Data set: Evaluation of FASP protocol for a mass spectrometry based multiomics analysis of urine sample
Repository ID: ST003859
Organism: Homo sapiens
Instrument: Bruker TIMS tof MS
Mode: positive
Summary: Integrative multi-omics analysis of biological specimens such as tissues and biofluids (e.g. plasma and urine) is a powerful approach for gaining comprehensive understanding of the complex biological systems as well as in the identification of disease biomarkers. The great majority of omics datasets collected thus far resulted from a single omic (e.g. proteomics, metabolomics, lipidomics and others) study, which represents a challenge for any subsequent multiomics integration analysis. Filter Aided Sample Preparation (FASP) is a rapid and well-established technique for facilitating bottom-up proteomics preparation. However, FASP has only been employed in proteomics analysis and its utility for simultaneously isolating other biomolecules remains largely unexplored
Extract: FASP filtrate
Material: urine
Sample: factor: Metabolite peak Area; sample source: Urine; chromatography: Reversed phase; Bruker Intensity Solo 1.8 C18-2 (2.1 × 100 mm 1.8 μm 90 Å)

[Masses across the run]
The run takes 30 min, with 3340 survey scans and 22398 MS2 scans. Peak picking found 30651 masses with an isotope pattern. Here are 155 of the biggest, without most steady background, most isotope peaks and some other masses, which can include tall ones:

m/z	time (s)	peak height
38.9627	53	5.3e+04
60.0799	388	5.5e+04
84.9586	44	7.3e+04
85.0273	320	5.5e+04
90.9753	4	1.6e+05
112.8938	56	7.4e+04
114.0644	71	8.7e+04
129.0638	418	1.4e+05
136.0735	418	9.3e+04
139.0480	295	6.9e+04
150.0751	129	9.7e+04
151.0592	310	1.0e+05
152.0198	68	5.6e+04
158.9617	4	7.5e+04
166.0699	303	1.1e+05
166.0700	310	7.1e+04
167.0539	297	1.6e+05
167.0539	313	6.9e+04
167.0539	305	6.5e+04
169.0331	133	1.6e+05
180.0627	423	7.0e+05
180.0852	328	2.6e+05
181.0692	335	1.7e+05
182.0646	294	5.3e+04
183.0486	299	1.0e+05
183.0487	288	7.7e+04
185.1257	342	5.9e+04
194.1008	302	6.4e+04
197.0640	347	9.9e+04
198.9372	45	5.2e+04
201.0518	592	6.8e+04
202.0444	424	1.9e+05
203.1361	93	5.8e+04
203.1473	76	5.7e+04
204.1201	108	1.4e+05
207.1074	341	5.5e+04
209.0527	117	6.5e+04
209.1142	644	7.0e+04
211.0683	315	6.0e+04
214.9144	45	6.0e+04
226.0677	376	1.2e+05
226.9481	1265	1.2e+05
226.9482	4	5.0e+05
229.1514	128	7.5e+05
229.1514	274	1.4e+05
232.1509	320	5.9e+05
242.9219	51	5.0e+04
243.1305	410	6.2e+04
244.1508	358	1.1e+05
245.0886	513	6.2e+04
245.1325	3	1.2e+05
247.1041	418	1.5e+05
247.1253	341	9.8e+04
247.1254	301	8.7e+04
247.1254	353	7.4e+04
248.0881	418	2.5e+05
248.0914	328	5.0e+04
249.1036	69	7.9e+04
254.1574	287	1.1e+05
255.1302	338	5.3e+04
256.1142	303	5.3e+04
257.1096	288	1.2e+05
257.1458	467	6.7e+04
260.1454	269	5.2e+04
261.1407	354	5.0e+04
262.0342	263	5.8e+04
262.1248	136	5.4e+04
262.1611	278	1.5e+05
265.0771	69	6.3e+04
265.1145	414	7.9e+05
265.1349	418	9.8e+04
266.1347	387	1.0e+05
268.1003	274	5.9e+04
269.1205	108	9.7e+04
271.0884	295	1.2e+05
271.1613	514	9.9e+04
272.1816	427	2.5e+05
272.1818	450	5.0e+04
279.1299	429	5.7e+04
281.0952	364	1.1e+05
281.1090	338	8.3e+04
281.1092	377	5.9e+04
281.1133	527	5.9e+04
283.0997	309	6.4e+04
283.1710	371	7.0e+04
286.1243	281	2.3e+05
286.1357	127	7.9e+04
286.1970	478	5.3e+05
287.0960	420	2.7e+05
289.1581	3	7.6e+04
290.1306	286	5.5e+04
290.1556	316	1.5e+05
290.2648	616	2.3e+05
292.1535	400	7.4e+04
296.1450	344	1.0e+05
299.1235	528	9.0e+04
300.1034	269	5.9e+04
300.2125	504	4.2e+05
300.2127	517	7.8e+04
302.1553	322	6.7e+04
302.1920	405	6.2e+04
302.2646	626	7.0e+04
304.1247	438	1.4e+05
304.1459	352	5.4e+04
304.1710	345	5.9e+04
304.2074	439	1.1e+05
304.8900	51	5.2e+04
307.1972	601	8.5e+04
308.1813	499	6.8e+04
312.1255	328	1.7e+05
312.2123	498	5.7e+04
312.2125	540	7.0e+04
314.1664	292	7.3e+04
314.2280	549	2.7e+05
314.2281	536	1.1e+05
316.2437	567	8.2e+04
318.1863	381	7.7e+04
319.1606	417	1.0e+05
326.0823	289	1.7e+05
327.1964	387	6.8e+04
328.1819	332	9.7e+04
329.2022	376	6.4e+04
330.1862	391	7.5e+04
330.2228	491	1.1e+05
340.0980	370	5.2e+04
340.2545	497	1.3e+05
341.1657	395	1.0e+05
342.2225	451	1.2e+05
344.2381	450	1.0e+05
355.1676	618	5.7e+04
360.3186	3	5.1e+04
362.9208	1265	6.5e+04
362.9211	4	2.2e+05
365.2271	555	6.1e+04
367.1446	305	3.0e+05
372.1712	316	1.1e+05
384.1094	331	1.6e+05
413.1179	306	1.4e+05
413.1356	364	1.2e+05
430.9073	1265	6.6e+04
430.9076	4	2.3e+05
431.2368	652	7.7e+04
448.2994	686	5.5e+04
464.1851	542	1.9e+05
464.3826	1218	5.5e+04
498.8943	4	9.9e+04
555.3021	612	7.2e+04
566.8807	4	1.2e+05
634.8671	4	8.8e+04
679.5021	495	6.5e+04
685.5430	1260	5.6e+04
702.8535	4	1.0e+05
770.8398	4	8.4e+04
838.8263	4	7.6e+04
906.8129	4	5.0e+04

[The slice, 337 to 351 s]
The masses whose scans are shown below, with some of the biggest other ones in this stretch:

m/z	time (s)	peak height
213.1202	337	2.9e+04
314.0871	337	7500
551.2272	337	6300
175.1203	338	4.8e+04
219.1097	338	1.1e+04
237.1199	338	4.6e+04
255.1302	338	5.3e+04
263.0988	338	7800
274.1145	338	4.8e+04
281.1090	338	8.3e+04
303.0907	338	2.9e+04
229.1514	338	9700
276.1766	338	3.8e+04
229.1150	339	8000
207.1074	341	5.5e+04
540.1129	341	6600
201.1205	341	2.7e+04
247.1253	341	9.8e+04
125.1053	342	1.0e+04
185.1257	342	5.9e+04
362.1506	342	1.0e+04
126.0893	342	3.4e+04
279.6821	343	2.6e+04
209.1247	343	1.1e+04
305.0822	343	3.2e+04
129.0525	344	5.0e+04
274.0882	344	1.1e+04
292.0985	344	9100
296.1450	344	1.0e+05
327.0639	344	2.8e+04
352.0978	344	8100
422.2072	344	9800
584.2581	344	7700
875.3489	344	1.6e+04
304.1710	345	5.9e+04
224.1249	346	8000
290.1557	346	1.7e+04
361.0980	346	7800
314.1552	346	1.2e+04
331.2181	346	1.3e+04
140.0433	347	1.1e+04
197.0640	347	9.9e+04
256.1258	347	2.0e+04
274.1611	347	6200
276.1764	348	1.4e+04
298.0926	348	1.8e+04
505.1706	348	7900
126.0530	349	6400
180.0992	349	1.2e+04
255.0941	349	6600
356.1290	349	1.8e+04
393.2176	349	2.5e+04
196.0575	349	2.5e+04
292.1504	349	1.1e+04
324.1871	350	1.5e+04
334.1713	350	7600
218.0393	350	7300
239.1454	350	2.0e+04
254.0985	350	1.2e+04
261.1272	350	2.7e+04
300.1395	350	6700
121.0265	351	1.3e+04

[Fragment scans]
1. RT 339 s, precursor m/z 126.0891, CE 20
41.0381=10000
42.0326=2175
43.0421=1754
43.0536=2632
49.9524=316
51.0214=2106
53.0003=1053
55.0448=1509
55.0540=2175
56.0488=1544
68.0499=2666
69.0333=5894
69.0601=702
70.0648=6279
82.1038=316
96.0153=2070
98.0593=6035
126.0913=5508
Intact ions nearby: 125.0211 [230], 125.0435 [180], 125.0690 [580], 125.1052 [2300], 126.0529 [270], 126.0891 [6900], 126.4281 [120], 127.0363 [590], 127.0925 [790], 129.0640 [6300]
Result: Ion formula C7H12NO+; adduct and structure open. Possibly formed in the source.
Fragment ions: 41.0381 = C3H5+ (loss of C4H7NO); 42.0326 = C2H4N+ (loss of C5H8O); 43.0536 = C3H7+ (loss of C4H5NO); 51.0214 = C4H3+ (loss of C3H9NO); 53.0003 = C3HO+ (loss of C4H11N); 55.0540 = C4H7+ (loss of C3H5NO); 56.0488 = C3H6N+ (loss of C4H6O); 68.0499 = C4H6N+ (loss of C3H6O); 69.0333 = C4H5O+ (loss of C3H7N); 70.0648 = C4H8N+ (loss of C3H4O); 98.0593 = C5H8NO+ (loss of C2H4); 126.0913 = C7H12NO+ precursor

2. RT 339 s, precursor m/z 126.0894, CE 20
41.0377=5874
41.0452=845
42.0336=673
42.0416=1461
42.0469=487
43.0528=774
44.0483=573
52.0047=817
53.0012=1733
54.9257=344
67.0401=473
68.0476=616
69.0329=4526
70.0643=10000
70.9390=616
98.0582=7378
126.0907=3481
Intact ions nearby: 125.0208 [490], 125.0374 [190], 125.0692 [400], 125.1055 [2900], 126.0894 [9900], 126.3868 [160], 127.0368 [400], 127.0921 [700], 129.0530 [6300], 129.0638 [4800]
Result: Ion formula C7H12NO+; adduct and structure open. Possibly formed in the source.
Fragment ions: 41.0377 = C3H5+ (loss of C4H7NO); 42.0336 = C2H4N+ (loss of C5H8O); 43.0528 = C3H7+ (loss of C4H5NO); 44.0483 = C2H6N+ (loss of C5H6O); 53.0012 = C3HO+ (loss of C4H11N); 68.0476 = C4H6N+ (loss of C3H6O); 69.0329 = C4H5O+ (loss of C3H7N); 70.0643 = C4H8N+ (loss of C3H4O); 98.0582 = C5H8NO+ (loss of C2H4); 126.0907 = C7H12NO+ precursor

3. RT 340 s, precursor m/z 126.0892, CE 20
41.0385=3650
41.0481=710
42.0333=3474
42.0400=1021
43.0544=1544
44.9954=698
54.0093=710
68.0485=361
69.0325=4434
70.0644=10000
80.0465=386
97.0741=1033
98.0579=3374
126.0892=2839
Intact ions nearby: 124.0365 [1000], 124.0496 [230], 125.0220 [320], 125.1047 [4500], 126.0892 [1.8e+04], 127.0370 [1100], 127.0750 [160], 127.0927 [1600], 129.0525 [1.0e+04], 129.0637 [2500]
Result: Ion formula C7H12NO+; adduct and structure open. Possibly formed in the source.
Fragment ions: 41.0385 = C3H5+ (loss of C4H7NO); 42.0333 = C2H4N+ (loss of C5H8O); 43.0544 = C3H7+ (loss of C4H5NO); 69.0325 = C4H5O+ (loss of C3H7N); 70.0644 = C4H8N+ (loss of C3H4O); 98.0579 = C5H8NO+ (loss of C2H4); 126.0892 = C7H12NO+ precursor

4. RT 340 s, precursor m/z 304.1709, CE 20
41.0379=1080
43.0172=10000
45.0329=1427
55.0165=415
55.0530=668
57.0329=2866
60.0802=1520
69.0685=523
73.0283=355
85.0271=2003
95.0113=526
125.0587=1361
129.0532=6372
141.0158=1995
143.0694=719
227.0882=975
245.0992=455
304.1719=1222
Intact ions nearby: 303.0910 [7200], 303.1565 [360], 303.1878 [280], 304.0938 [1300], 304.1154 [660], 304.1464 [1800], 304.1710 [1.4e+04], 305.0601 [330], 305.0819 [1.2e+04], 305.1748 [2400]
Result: Ion formula C14H26NO6+; adduct and structure open.
Fragment ions: 41.0379 = C3H5+; 43.0172 = C2H3O+; 45.0329 = C2H5O+; 55.0165 = C3H3O+; 55.0530 = C4H7+; 57.0329 = C3H5O+; 60.0802 = C3H10N+; 69.0685 = C5H9+; 85.0271 = C4H5O2+; 95.0113 = C5H3O2+; 125.0587 = C7H9O2+; 129.0532 = C6H9O3+; 141.0158 = C6H5O4+; 143.0694 = C7H11O3+; 227.0882 = C11H15O5+; 245.0992 = C11H17O6+ (loss of C3H9N); 304.1719 = C14H26NO6+ precursor

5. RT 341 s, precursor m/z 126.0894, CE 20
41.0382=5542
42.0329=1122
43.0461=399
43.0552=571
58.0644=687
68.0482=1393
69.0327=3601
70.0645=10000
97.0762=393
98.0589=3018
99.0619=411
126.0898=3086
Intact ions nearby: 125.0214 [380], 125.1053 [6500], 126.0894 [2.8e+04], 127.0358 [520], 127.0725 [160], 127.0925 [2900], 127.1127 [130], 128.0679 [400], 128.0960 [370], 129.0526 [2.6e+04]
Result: Ion formula C7H12NO+; adduct and structure open. Possibly formed in the source.
Fragment ions: 41.0382 = C3H5+ (loss of C4H7NO); 42.0329 = C2H4N+ (loss of C5H8O); 43.0552 = C3H7+ (loss of C4H5NO); 58.0644 = C3H8N+ (loss of C4H4O); 68.0482 = C4H6N+ (loss of C3H6O); 69.0327 = C4H5O+ (loss of C3H7N); 70.0645 = C4H8N+ (loss of C3H4O); 98.0589 = C5H8NO+ (loss of C2H4); 126.0898 = C7H12NO+ precursor

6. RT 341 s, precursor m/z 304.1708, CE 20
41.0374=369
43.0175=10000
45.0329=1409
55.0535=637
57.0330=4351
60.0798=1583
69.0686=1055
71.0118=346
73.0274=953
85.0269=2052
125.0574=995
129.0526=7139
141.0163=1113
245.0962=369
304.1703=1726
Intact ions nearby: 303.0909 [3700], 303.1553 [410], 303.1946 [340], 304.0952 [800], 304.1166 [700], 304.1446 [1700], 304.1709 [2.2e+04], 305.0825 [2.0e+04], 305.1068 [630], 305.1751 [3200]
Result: Ion formula C14H26NO6+; adduct and structure open. Class: Fatty Acyls.
Fragment ions: 43.0175 = C2H3O+; 45.0329 = C2H5O+; 55.0535 = C4H7+; 57.0330 = C3H5O+; 60.0798 = C3H10N+; 69.0686 = C5H9+; 73.0274 = C3H5O2+; 85.0269 = C4H5O2+; 125.0574 = C7H9O2+; 129.0526 = C6H9O3+; 141.0163 = C6H5O4+; 304.1703 = C14H26NO6+ precursor

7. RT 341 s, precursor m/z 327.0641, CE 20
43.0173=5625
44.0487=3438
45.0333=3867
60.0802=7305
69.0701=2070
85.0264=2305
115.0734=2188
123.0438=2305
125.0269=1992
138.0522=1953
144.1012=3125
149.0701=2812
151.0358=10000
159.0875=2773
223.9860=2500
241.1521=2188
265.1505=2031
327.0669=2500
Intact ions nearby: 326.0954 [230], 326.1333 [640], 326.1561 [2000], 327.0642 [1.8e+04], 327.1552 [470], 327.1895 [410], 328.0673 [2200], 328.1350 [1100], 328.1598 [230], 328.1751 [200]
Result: Tentative composition C12H16NaO9+. This scan alone may not settle the call.

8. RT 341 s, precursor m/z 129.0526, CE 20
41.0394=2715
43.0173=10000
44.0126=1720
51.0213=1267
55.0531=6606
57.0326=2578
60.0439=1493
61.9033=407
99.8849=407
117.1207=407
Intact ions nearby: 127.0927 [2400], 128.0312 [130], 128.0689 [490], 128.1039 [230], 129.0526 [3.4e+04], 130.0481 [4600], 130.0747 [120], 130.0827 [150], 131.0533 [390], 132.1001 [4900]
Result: Elutes with scan 4, whose fragments include this mass, so it may be a piece formed before the scan. Going by this scan only: Tentative composition C6H9O3+. This scan alone may not settle the call.
Fragment ions: 41.0394 = C3H5+ (loss of C3H4O3); 43.0173 = C2H3O+ (loss of C4H6O2); 51.0213 = C4H3+ (loss of C2H6O3); 55.0531 = C4H7+ (loss of C2H2O3); 57.0326 = C3H5O+ (loss of C3H4O2)

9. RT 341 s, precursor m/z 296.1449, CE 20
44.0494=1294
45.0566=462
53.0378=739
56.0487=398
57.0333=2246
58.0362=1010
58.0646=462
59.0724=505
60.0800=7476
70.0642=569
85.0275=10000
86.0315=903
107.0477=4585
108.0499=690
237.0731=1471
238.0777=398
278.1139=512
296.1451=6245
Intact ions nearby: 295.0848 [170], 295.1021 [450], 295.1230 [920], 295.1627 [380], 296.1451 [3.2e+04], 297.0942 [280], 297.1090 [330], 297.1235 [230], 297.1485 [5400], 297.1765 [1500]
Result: Ion formula C15H22NO5+; adduct and structure open.
Fragment ions: 44.0494 = C2H6N+; 53.0378 = C4H5+; 57.0333 = C3H5O+; 58.0646 = C3H8N+; 60.0800 = C3H10N+; 70.0642 = C4H8N+; 85.0275 = C4H5O2+; 107.0477 = C7H7O+; 237.0731 = C12H13O5+ (loss of C3H9N); 296.1451 = C15H22NO5+ precursor
Chance of each structure for C15H21NO5 [M+H]+: 4-hydroxyphenylacetoylcarnitine, C[N+](C)(C)CC(CC(=O)[O-])OC(=O)Cc1ccc(O)cc1 27%; C[N+](C)(C)CC(CC(=O)[O-])OC(=O)Cc1cccc(O)c1 (in silico) 3%; other 70%

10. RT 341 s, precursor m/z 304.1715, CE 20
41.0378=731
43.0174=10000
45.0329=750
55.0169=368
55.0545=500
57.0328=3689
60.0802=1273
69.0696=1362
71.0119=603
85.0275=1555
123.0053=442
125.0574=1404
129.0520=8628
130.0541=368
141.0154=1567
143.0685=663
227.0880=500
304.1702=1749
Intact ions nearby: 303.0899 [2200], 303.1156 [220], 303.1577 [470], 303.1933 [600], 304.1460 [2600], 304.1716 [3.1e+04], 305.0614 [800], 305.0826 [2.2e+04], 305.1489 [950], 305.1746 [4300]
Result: Ion formula C14H26NO6+; adduct and structure open.
Fragment ions: 41.0378 = C3H5+; 43.0174 = C2H3O+; 45.0329 = C2H5O+; 55.0545 = C4H7+; 57.0328 = C3H5O+; 60.0802 = C3H10N+; 69.0696 = C5H9+; 71.0119 = C3H3O2+; 85.0275 = C4H5O2+; 125.0574 = C7H9O2+; 143.0685 = C7H11O3+; 227.0880 = C11H15O5+

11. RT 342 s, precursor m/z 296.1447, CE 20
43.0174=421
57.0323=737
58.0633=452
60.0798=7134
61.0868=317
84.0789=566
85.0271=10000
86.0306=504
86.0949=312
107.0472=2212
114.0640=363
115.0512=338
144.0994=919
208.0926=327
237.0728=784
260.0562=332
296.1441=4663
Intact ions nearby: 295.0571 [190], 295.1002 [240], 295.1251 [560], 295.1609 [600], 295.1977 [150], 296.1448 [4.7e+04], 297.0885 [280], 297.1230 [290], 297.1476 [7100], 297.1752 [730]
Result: Ion formula C15H22NO5+; adduct and structure open. Class: Fatty Acyls.
Fragment ions: 43.0174 = C2H3O+; 57.0323 = C3H5O+; 58.0633 = C3H8N+; 60.0798 = C3H10N+; 84.0789 = C5H10N+; 85.0271 = C4H5O2+; 107.0472 = C7H7O+; 144.0994 = C7H14NO2+; 237.0728 = C12H13O5+ (loss of C3H9N)
Chance of each structure for C15H21NO5 [M+H]+: 4-hydroxyphenylacetoylcarnitine, C[N+](C)(C)CC(CC(=O)[O-])OC(=O)Cc1ccc(O)cc1 28%; C[N+](C)(C)CC(CC(=O)[O-])OC(=O)Cc1cccc(O)c1 (in silico) 3%; other 69%

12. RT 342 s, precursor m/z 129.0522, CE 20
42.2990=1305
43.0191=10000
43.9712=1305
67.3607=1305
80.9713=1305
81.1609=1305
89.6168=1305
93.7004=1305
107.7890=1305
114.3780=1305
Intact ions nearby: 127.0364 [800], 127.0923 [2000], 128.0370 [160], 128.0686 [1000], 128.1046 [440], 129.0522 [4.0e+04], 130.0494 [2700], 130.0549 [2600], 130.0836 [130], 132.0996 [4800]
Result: Elutes with scan 4, which has this ion among its fragments, so it may be a piece broken off in the ion source. Going by this scan only: Ion formula C6H9O3+; adduct and structure open. This scan alone may not settle the call. Some main peaks are unassigned, so the spectrum may be mixed.

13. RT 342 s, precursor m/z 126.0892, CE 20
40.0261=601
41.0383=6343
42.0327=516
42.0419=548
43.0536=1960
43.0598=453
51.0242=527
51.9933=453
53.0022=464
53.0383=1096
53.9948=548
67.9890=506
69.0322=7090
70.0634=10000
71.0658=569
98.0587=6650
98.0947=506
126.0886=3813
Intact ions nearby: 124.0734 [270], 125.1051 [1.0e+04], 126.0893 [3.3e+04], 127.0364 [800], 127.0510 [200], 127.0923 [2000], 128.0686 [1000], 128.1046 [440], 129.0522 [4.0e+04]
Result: Ion formula C7H12NO+; adduct and structure open. Possibly formed in the source.
Fragment ions: 41.0383 = C3H5+ (loss of C4H7NO); 42.0327 = C2H4N+ (loss of C5H8O); 43.0536 = C3H7+ (loss of C4H5NO); 51.0242 = C4H3+ (loss of C3H9NO); 53.0022 = C3HO+ (loss of C4H11N); 53.0383 = C4H5+ (loss of C3H7NO); 69.0322 = C4H5O+ (loss of C3H7N); 70.0634 = C4H8N+ (loss of C3H4O); 98.0587 = C5H8NO+ (loss of C2H4); 98.0947 = C6H12N+ (loss of CO)

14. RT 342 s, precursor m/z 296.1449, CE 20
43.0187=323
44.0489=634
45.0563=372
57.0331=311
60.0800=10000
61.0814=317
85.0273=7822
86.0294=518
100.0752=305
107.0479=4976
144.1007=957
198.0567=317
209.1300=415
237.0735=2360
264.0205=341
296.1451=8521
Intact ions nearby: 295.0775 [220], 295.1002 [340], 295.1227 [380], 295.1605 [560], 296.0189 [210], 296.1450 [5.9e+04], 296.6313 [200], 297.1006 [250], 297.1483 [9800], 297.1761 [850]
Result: Ion formula C15H22NO5+; adduct and structure open. Class: Fatty Acyls.
Fragment ions: 44.0489 = C2H6N+; 60.0800 = C3H10N+; 85.0273 = C4H5O2+; 107.0479 = C7H7O+; 144.1007 = C7H14NO2+; 237.0735 = C12H13O5+ (loss of C3H9N); 296.1451 = C15H22NO5+ precursor
Chance of each structure for C15H21NO5 [M+H]+: 4-hydroxyphenylacetoylcarnitine, C[N+](C)(C)CC(CC(=O)[O-])OC(=O)Cc1ccc(O)cc1 28%; C[N+](C)(C)CC(CC(=O)[O-])OC(=O)Cc1cccc(O)c1 (in silico) 3%; other 69%

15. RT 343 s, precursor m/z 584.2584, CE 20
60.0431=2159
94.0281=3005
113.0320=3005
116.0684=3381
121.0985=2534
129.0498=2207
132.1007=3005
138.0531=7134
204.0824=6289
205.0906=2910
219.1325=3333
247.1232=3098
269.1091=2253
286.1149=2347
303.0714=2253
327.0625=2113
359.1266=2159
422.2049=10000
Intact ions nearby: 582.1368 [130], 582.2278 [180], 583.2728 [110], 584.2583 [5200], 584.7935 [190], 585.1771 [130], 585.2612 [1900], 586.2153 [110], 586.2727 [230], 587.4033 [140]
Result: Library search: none. No formula scored well. Mass differences fit C6H10O5 to 422.2049. Low-mass fragments fit 116.0684 C5H10NO2+, 60.0431 C2H6NO+.

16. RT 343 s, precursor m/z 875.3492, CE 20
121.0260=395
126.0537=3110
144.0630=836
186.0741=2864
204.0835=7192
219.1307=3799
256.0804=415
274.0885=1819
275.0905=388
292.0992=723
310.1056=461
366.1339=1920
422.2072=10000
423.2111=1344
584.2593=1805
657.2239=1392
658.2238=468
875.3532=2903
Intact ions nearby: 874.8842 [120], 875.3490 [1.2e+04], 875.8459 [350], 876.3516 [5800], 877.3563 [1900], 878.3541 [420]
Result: Tentative composition C34H59N4O22+.
Fragment ions: 126.0537 = C6H8NO2+; 186.0741 = C8H12NO4+; 219.1307 = C9H19N2O4+; 256.0804 = C11H14NO6+; 310.1056 = C18H16NO4+; 584.2593 = C23H42N3O14+; 658.2238 = C24H40N3O18+; 875.3532 = C34H59N4O22+ precursor

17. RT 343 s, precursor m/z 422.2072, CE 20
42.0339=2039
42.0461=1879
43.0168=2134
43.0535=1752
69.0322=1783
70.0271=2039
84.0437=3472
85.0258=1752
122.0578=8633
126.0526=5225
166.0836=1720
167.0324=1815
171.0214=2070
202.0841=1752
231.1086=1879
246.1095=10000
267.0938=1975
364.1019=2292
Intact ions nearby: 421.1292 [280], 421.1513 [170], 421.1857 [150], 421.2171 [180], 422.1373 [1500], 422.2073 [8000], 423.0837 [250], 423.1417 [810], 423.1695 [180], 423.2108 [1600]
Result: Comes out with scan 16, whose fragments include this mass, so it may be a piece formed before the scan. From this scan alone: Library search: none. Candidate ion formulas, none certain: C21H32N3O4S+, score 0.22. Low-mass fragments fit 70.0271 C3H4NO+, 43.0535 C3H7+, 43.0168 C2H3O+, 42.0339 C2H4N+.

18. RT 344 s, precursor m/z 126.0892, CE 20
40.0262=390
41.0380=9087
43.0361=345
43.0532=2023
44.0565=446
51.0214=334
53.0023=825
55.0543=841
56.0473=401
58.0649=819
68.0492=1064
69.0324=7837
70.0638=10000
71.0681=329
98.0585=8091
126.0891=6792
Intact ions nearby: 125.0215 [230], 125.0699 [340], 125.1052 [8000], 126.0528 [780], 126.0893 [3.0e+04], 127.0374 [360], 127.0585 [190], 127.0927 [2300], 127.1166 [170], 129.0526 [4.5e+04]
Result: Ion formula C7H12NO+; adduct and structure open. Possibly formed in the source.
Fragment ions: 41.0380 = C3H5+ (loss of C4H7NO); 43.0532 = C3H7+ (loss of C4H5NO); 53.0023 = C3HO+ (loss of C4H11N); 55.0543 = C4H7+ (loss of C3H5NO); 56.0473 = C3H6N+ (loss of C4H6O); 58.0649 = C3H8N+ (loss of C4H4O); 68.0492 = C4H6N+ (loss of C3H6O); 69.0324 = C4H5O+ (loss of C3H7N); 70.0638 = C4H8N+ (loss of C3H4O); 98.0585 = C5H8NO+ (loss of C2H4); 126.0891 = C7H12NO+ precursor

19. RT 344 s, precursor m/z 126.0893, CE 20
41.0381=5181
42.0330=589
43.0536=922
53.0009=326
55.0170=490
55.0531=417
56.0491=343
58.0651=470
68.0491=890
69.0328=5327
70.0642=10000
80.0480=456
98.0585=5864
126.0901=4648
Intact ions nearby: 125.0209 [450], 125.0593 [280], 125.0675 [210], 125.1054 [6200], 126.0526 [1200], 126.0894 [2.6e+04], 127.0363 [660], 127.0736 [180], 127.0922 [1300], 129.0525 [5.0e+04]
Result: Ion formula C7H12NO+; adduct and structure open. Possibly formed in the source.
Fragment ions: 41.0381 = C3H5+ (loss of C4H7NO); 42.0330 = C2H4N+ (loss of C5H8O); 43.0536 = C3H7+ (loss of C4H5NO); 55.0170 = C3H3O+ (loss of C4H9N); 55.0531 = C4H7+ (loss of C3H5NO); 58.0651 = C3H8N+ (loss of C4H4O); 68.0491 = C4H6N+ (loss of C3H6O); 69.0328 = C4H5O+ (loss of C3H7N); 70.0642 = C4H8N+ (loss of C3H4O); 80.0480 = C5H6N+ (loss of C2H6O); 98.0585 = C5H8NO+ (loss of C2H4); 126.0901 = C7H12NO+ precursor

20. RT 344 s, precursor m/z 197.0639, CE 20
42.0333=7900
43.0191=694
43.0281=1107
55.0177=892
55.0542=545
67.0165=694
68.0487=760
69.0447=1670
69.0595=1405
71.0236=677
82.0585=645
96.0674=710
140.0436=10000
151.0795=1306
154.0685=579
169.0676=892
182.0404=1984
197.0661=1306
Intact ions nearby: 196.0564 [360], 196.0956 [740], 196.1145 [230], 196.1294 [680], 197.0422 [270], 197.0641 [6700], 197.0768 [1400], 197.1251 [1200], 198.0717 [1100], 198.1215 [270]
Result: Likely formula C7H8N4O3 ([M+H]+, ion C7H9N4O3+).
Fragment ions: 42.0333 = C2H4N+; 43.0191 = C2H3O+; 55.0177 = C3H3O+; 55.0542 = C4H7+; 67.0165 = C4H3O+; 68.0487 = C4H6N+; 69.0447 = C3H5N2+; 71.0236 = C2H3N2O+; 140.0436 = C5H6N3O2+ (loss of C2H3NO); 197.0661 = C7H9N4O3+ precursor
Chance of each structure for C7H8N4O3 [M+H]+: 1,7-dimethyluric acid, Cn1c(=O)[nH]c2[nH]c(=O)n(C)c2c1=O 48%; 1,9-dimethyluric acid, Cn1c(=O)[nH]c2c([nH]c(=O)n2C)c1=O 5%; other 47%

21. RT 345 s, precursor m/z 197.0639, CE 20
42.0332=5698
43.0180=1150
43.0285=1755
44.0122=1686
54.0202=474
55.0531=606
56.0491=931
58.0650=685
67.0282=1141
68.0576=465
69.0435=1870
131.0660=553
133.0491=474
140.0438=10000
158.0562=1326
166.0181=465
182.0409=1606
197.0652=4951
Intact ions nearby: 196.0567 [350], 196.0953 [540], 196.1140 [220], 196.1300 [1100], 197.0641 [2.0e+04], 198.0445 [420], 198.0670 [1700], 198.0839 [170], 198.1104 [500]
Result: Likely formula C7H8N4O3 ([M+H]+, ion C7H9N4O3+). Class: Imidazopyrimidines.
Fragment ions: 42.0332 = C2H4N+; 43.0180 = C2H3O+; 44.0122 = CH2NO+; 55.0531 = C4H7+; 56.0491 = C3H6N+; 67.0282 = C3H3N2+; 69.0435 = C3H5N2+; 133.0491 = C6H5N4+ (loss of CH2O2 + H2O); 140.0438 = C5H6N3O2+ (loss of C2H3NO); 158.0562 = C5H8N3O3+ (loss of C2HN); 197.0652 = C7H9N4O3+ precursor
Chance of each structure for C7H8N4O3 [M+H]+: 1,7-dimethyluric acid, Cn1c(=O)[nH]c2[nH]c(=O)n(C)c2c1=O 48%; 1,9-dimethyluric acid, Cn1c(=O)[nH]c2c([nH]c(=O)n2C)c1=O 5%; other 47%

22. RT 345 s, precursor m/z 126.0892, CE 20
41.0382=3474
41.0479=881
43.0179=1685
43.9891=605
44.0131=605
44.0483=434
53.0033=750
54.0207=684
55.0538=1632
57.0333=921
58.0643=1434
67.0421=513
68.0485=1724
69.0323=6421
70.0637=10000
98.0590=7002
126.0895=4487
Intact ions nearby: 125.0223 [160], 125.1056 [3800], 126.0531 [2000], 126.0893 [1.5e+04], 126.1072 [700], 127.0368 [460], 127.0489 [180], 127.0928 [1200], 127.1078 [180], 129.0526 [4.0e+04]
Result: Ion formula C7H12NO+; adduct and structure open. Possibly formed in the source.
Fragment ions: 41.0382 = C3H5+ (loss of C4H7NO); 43.0179 = C2H3O+ (loss of C5H9N); 44.0131 = CH2NO+ (loss of C6H10); 44.0483 = C2H6N+ (loss of C5H6O); 53.0033 = C3HO+ (loss of C4H11N); 55.0538 = C4H7+ (loss of C3H5NO); 57.0333 = C3H5O+ (loss of C4H7N); 58.0643 = C3H8N+ (loss of C4H4O); 68.0485 = C4H6N+ (loss of C3H6O); 69.0323 = C4H5O+ (loss of C3H7N); 70.0637 = C4H8N+ (loss of C3H4O); 98.0590 = C5H8NO+ (loss of C2H4); 126.0895 = C7H12NO+ precursor

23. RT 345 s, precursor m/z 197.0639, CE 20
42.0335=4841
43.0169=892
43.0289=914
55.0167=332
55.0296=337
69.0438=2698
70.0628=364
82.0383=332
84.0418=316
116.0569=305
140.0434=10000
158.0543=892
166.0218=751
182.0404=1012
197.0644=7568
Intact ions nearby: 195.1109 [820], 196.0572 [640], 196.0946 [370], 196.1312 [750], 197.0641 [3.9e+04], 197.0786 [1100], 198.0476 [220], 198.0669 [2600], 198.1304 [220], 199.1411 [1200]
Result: Likely formula C7H8N4O3 ([M+H]+, ion C7H9N4O3+). Class: Imidazopyrimidines.
Fragment ions: 42.0335 = C2H4N+; 43.0169 = C2H3O+; 69.0438 = C3H5N2+; 140.0434 = C5H6N3O2+ (loss of C2H3NO); 158.0543 = C5H8N3O3+ (loss of C2HN); 197.0644 = C7H9N4O3+ precursor
Chance of each structure for C7H8N4O3 [M+H]+: 1,7-dimethyluric acid, Cn1c(=O)[nH]c2[nH]c(=O)n(C)c2c1=O 12%; other 88%

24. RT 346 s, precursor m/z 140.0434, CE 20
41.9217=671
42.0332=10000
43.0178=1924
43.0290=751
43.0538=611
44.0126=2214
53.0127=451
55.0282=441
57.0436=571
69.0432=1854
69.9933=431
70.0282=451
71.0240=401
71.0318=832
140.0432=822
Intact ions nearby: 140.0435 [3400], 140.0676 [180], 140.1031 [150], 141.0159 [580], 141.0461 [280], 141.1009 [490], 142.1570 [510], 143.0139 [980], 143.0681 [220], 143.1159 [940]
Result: Appears at about the same time as scan 21, which has this ion among its fragments, so it may be a piece formed before the scan. Without that clue: Ion formula C5H6N3O2+; adduct and structure open. Possibly formed in the source.
Fragment ions: 42.0332 = C2H4N+ (loss of C3H2N2O2); 43.0178 = C2H3O+ (loss of C3H3N3O); 44.0126 = CH2NO+ (loss of C4H4N2O); 53.0127 = C2HN2+ (loss of C3H5NO2); 55.0282 = C2H3N2+ (loss of C3H3NO2); 57.0436 = C2H5N2+ (loss of C3HNO2); 69.0432 = C3H5N2+ (loss of C2HNO2); 69.9933 = C2NO2+ (loss of C3H6N2); 70.0282 = C3H4NO+ (loss of C2H2N2O); 71.0240 = C2H3N2O+ (loss of C3H3NO); 140.0432 = C5H6N3O2+ precursor

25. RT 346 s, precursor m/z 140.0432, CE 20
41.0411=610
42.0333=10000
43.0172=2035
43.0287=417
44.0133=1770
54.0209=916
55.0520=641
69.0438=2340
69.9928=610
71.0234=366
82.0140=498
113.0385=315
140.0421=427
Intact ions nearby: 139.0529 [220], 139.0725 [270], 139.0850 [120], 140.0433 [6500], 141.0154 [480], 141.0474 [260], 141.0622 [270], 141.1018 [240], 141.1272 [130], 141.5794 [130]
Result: Comes out with scan 21, which has this ion among its fragments, so it may be a piece broken off in the ion source. From this scan alone: Ion formula C5H6N3O2+; adduct and structure open. Possibly formed in the source.
Fragment ions: 42.0333 = C2H4N+ (loss of C3H2N2O2); 43.0172 = C2H3O+ (loss of C3H3N3O); 44.0133 = CH2NO+ (loss of C4H4N2O); 69.0438 = C3H5N2+ (loss of C2HNO2); 69.9928 = C2NO2+ (loss of C3H6N2)

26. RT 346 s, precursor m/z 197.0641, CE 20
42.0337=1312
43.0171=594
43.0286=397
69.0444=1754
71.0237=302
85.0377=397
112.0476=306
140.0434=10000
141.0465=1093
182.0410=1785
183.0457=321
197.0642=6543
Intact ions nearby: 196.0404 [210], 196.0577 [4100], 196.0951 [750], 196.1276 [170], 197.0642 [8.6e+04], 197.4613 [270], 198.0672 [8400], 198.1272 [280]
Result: Likely formula C7H8N4O3 ([M+H]+, ion C7H9N4O3+). Class: Imidazopyrimidines.
Fragment ions: 42.0337 = C2H4N+; 43.0171 = C2H3O+; 69.0444 = C3H5N2+; 140.0434 = C5H6N3O2+ (loss of C2H3NO); 197.0642 = C7H9N4O3+ precursor
Chance of each structure for C7H8N4O3 [M+H]+: 1,7-dimethyluric acid, Cn1c(=O)[nH]c2[nH]c(=O)n(C)c2c1=O 12%; other 88%

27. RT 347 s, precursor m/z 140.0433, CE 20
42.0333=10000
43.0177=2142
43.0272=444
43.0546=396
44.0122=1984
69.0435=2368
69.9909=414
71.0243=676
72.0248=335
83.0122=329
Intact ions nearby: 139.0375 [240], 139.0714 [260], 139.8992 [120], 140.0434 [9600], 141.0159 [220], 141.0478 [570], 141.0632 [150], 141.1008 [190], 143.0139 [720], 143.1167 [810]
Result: Elutes with scan 21, whose fragments include this mass, so it may be a piece broken off in the ion source. Without that clue: Ion formula C5H6N3O2+; adduct and structure open. Possibly formed in the source.
Fragment ions: 42.0333 = C2H4N+ (loss of C3H2N2O2); 43.0177 = C2H3O+ (loss of C3H3N3O); 44.0122 = CH2NO+ (loss of C4H4N2O); 69.0435 = C3H5N2+ (loss of C2HNO2); 69.9909 = C2NO2+ (loss of C3H6N2); 71.0243 = C2H3N2O+ (loss of C3H3NO)

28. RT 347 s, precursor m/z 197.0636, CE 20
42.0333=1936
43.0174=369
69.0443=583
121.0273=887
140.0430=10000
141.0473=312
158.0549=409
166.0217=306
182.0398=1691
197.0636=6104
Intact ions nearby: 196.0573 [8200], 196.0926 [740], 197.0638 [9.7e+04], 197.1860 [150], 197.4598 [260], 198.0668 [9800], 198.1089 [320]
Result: Tentative composition C9H10NO4+. The selected precursor is its M+1 isotope peak.

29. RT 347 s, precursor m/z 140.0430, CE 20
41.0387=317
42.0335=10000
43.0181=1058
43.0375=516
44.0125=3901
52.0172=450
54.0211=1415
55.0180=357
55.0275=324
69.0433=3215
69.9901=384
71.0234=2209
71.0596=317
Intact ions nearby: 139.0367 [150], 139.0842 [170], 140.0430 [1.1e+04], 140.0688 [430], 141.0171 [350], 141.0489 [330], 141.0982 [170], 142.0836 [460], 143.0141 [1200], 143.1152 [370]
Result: Appears at about the same time as scan 21, whose fragments include this mass, so it may be a piece formed before the scan. Going by this scan only: Ion formula C5H6N3O2+; adduct and structure open. Possibly formed in the source.
Fragment ions: 42.0335 = C2H4N+ (loss of C3H2N2O2); 43.0181 = C2H3O+ (loss of C3H3N3O); 44.0125 = CH2NO+ (loss of C4H4N2O); 52.0172 = C3H2N+ (loss of C2H4N2O2); 69.0433 = C3H5N2+ (loss of C2HNO2); 71.0234 = C2H3N2O+ (loss of C3H3NO)

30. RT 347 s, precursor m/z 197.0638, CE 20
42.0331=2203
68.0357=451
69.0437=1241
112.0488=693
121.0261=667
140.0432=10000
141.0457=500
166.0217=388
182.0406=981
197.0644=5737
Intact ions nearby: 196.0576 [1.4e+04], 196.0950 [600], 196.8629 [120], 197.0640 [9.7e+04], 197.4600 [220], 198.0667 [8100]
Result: Likely formula C7H8N4O3 ([M+H]+, ion C7H9N4O3+). Class: Imidazopyrimidines.
Fragment ions: 42.0331 = C2H4N+; 69.0437 = C3H5N2+; 112.0488 = C4H6N3O+ (loss of C3H3NO2); 140.0432 = C5H6N3O2+ (loss of C2H3NO); 197.0644 = C7H9N4O3+ precursor
Chance of each structure for C7H8N4O3 [M+H]+: 1,7-dimethyluric acid, Cn1c(=O)[nH]c2[nH]c(=O)n(C)c2c1=O 12%; other 88%

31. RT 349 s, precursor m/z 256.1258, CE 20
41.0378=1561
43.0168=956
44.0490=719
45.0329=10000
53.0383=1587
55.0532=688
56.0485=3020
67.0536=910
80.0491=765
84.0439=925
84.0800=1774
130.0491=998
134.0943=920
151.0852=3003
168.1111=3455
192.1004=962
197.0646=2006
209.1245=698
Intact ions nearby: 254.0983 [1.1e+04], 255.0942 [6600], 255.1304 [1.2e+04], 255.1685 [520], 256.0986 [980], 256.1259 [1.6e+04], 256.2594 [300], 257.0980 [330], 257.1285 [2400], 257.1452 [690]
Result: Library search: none. Candidate ion formulas, none certain: C11H18N3O4+, score 0.69. If right, neutral C11H17N3O4, [M+H]+. If C11H18N3O4+: assigned ions: 168.1111 C8H14N3O+, 151.0852 C8H11N2O+, 134.0943 C9H12N+, 130.0491 C5H8NO3+, 84.0800 C5H10N+, 84.0439 C4H6NO+, 80.0491 C5H6N+, 67.0536 C5H7+, 56.0485 C3H6N+, 55.0532 C4H7+, 53.0383 C4H5+, 45.0329 C2H5O+, 44.0490 C2H6N+, 43.0168 C2H3O+, 41.0378 C3H5+.

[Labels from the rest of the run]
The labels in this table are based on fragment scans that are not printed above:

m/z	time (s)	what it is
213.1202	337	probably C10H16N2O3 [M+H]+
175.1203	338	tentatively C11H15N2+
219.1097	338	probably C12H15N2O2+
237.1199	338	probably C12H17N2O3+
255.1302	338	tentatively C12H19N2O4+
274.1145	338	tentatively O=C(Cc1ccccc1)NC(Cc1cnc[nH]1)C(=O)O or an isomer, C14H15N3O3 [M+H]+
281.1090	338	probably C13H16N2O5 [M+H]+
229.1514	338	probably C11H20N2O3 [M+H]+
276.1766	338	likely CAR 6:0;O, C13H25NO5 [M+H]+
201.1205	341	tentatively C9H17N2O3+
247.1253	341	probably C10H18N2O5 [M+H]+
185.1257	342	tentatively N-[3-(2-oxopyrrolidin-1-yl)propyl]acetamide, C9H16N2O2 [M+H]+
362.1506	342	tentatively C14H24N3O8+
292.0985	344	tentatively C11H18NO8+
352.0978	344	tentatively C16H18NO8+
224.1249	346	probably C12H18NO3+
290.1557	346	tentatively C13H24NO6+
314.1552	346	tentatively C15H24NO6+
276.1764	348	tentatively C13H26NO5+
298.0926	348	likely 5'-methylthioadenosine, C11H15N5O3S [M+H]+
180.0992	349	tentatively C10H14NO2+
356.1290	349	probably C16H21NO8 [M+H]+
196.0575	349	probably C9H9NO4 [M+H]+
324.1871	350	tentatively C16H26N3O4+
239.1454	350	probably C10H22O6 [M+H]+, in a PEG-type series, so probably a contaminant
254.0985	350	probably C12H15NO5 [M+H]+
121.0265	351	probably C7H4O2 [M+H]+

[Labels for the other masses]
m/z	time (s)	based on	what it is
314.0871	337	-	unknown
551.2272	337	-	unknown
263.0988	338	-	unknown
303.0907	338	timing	probably [M+Na]+ of the molecule that gives 281.1090 (C13H16N2O5)
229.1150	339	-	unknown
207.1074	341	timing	probably [M+Na]+ of the molecule that gives 185.1257 (tentatively N-[3-(2-oxopyrrolidin-1-yl)propyl]acetamide)
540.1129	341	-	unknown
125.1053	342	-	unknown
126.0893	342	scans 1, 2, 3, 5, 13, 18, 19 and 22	C7H12NO+
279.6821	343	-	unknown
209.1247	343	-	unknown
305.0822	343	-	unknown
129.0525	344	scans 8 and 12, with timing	C6H9O3+, probably an in-source fragment of the molecule that gives 304.1710 (C14H26NO6+)
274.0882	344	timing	probably an in-source fragment of the molecule that gives 875.3489 (tentatively C34H59N4O22+)
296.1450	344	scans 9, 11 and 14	C15H22NO5+
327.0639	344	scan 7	tentatively C12H16NaO9+
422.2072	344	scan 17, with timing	probably an in-source fragment of the molecule that gives 875.3489 (tentatively C34H59N4O22+)
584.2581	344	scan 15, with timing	probably an in-source fragment of the molecule that gives 875.3489 (tentatively C34H59N4O22+)
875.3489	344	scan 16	tentatively C34H59N4O22+
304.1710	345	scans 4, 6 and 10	C14H26NO6+
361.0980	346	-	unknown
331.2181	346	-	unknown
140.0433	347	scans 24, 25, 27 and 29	C5H6N3O2+
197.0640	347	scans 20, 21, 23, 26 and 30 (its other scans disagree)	probably C7H8N4O3 [M+H]+
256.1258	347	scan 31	unknown
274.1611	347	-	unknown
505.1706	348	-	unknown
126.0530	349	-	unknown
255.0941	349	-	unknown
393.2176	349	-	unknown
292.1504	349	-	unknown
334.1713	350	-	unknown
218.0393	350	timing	probably [M+Na]+ of the molecule that gives 196.0575 (C9H9NO4)
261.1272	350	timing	probably [M+Na]+ of the molecule that gives 239.1454 (C10H22O6), in a PEG-type series, so probably a contaminant
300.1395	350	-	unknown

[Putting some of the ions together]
- At 338 s, 2 masses probably come from one molecule, C13H16N2O5: 281.1090 [M+H]+ and 303.0907 [M+Na]+.
- At 342 s, 2 masses probably come from one molecule, tentatively N-[3-(2-oxopyrrolidin-1-yl)propyl]acetamide (C9H16N2O2): 185.1257 [M+H]+ and 207.1074 [M+Na]+.
- At 349 s, 2 masses probably come from one molecule, C9H9NO4: 196.0575 [M+H]+ and 218.0393 [M+Na]+.
- At 350 s, 2 masses probably come from one molecule, C10H22O6, in a PEG-type series, so probably a contaminant: 239.1454 [M+H]+ and 261.1272 [M+Na]+.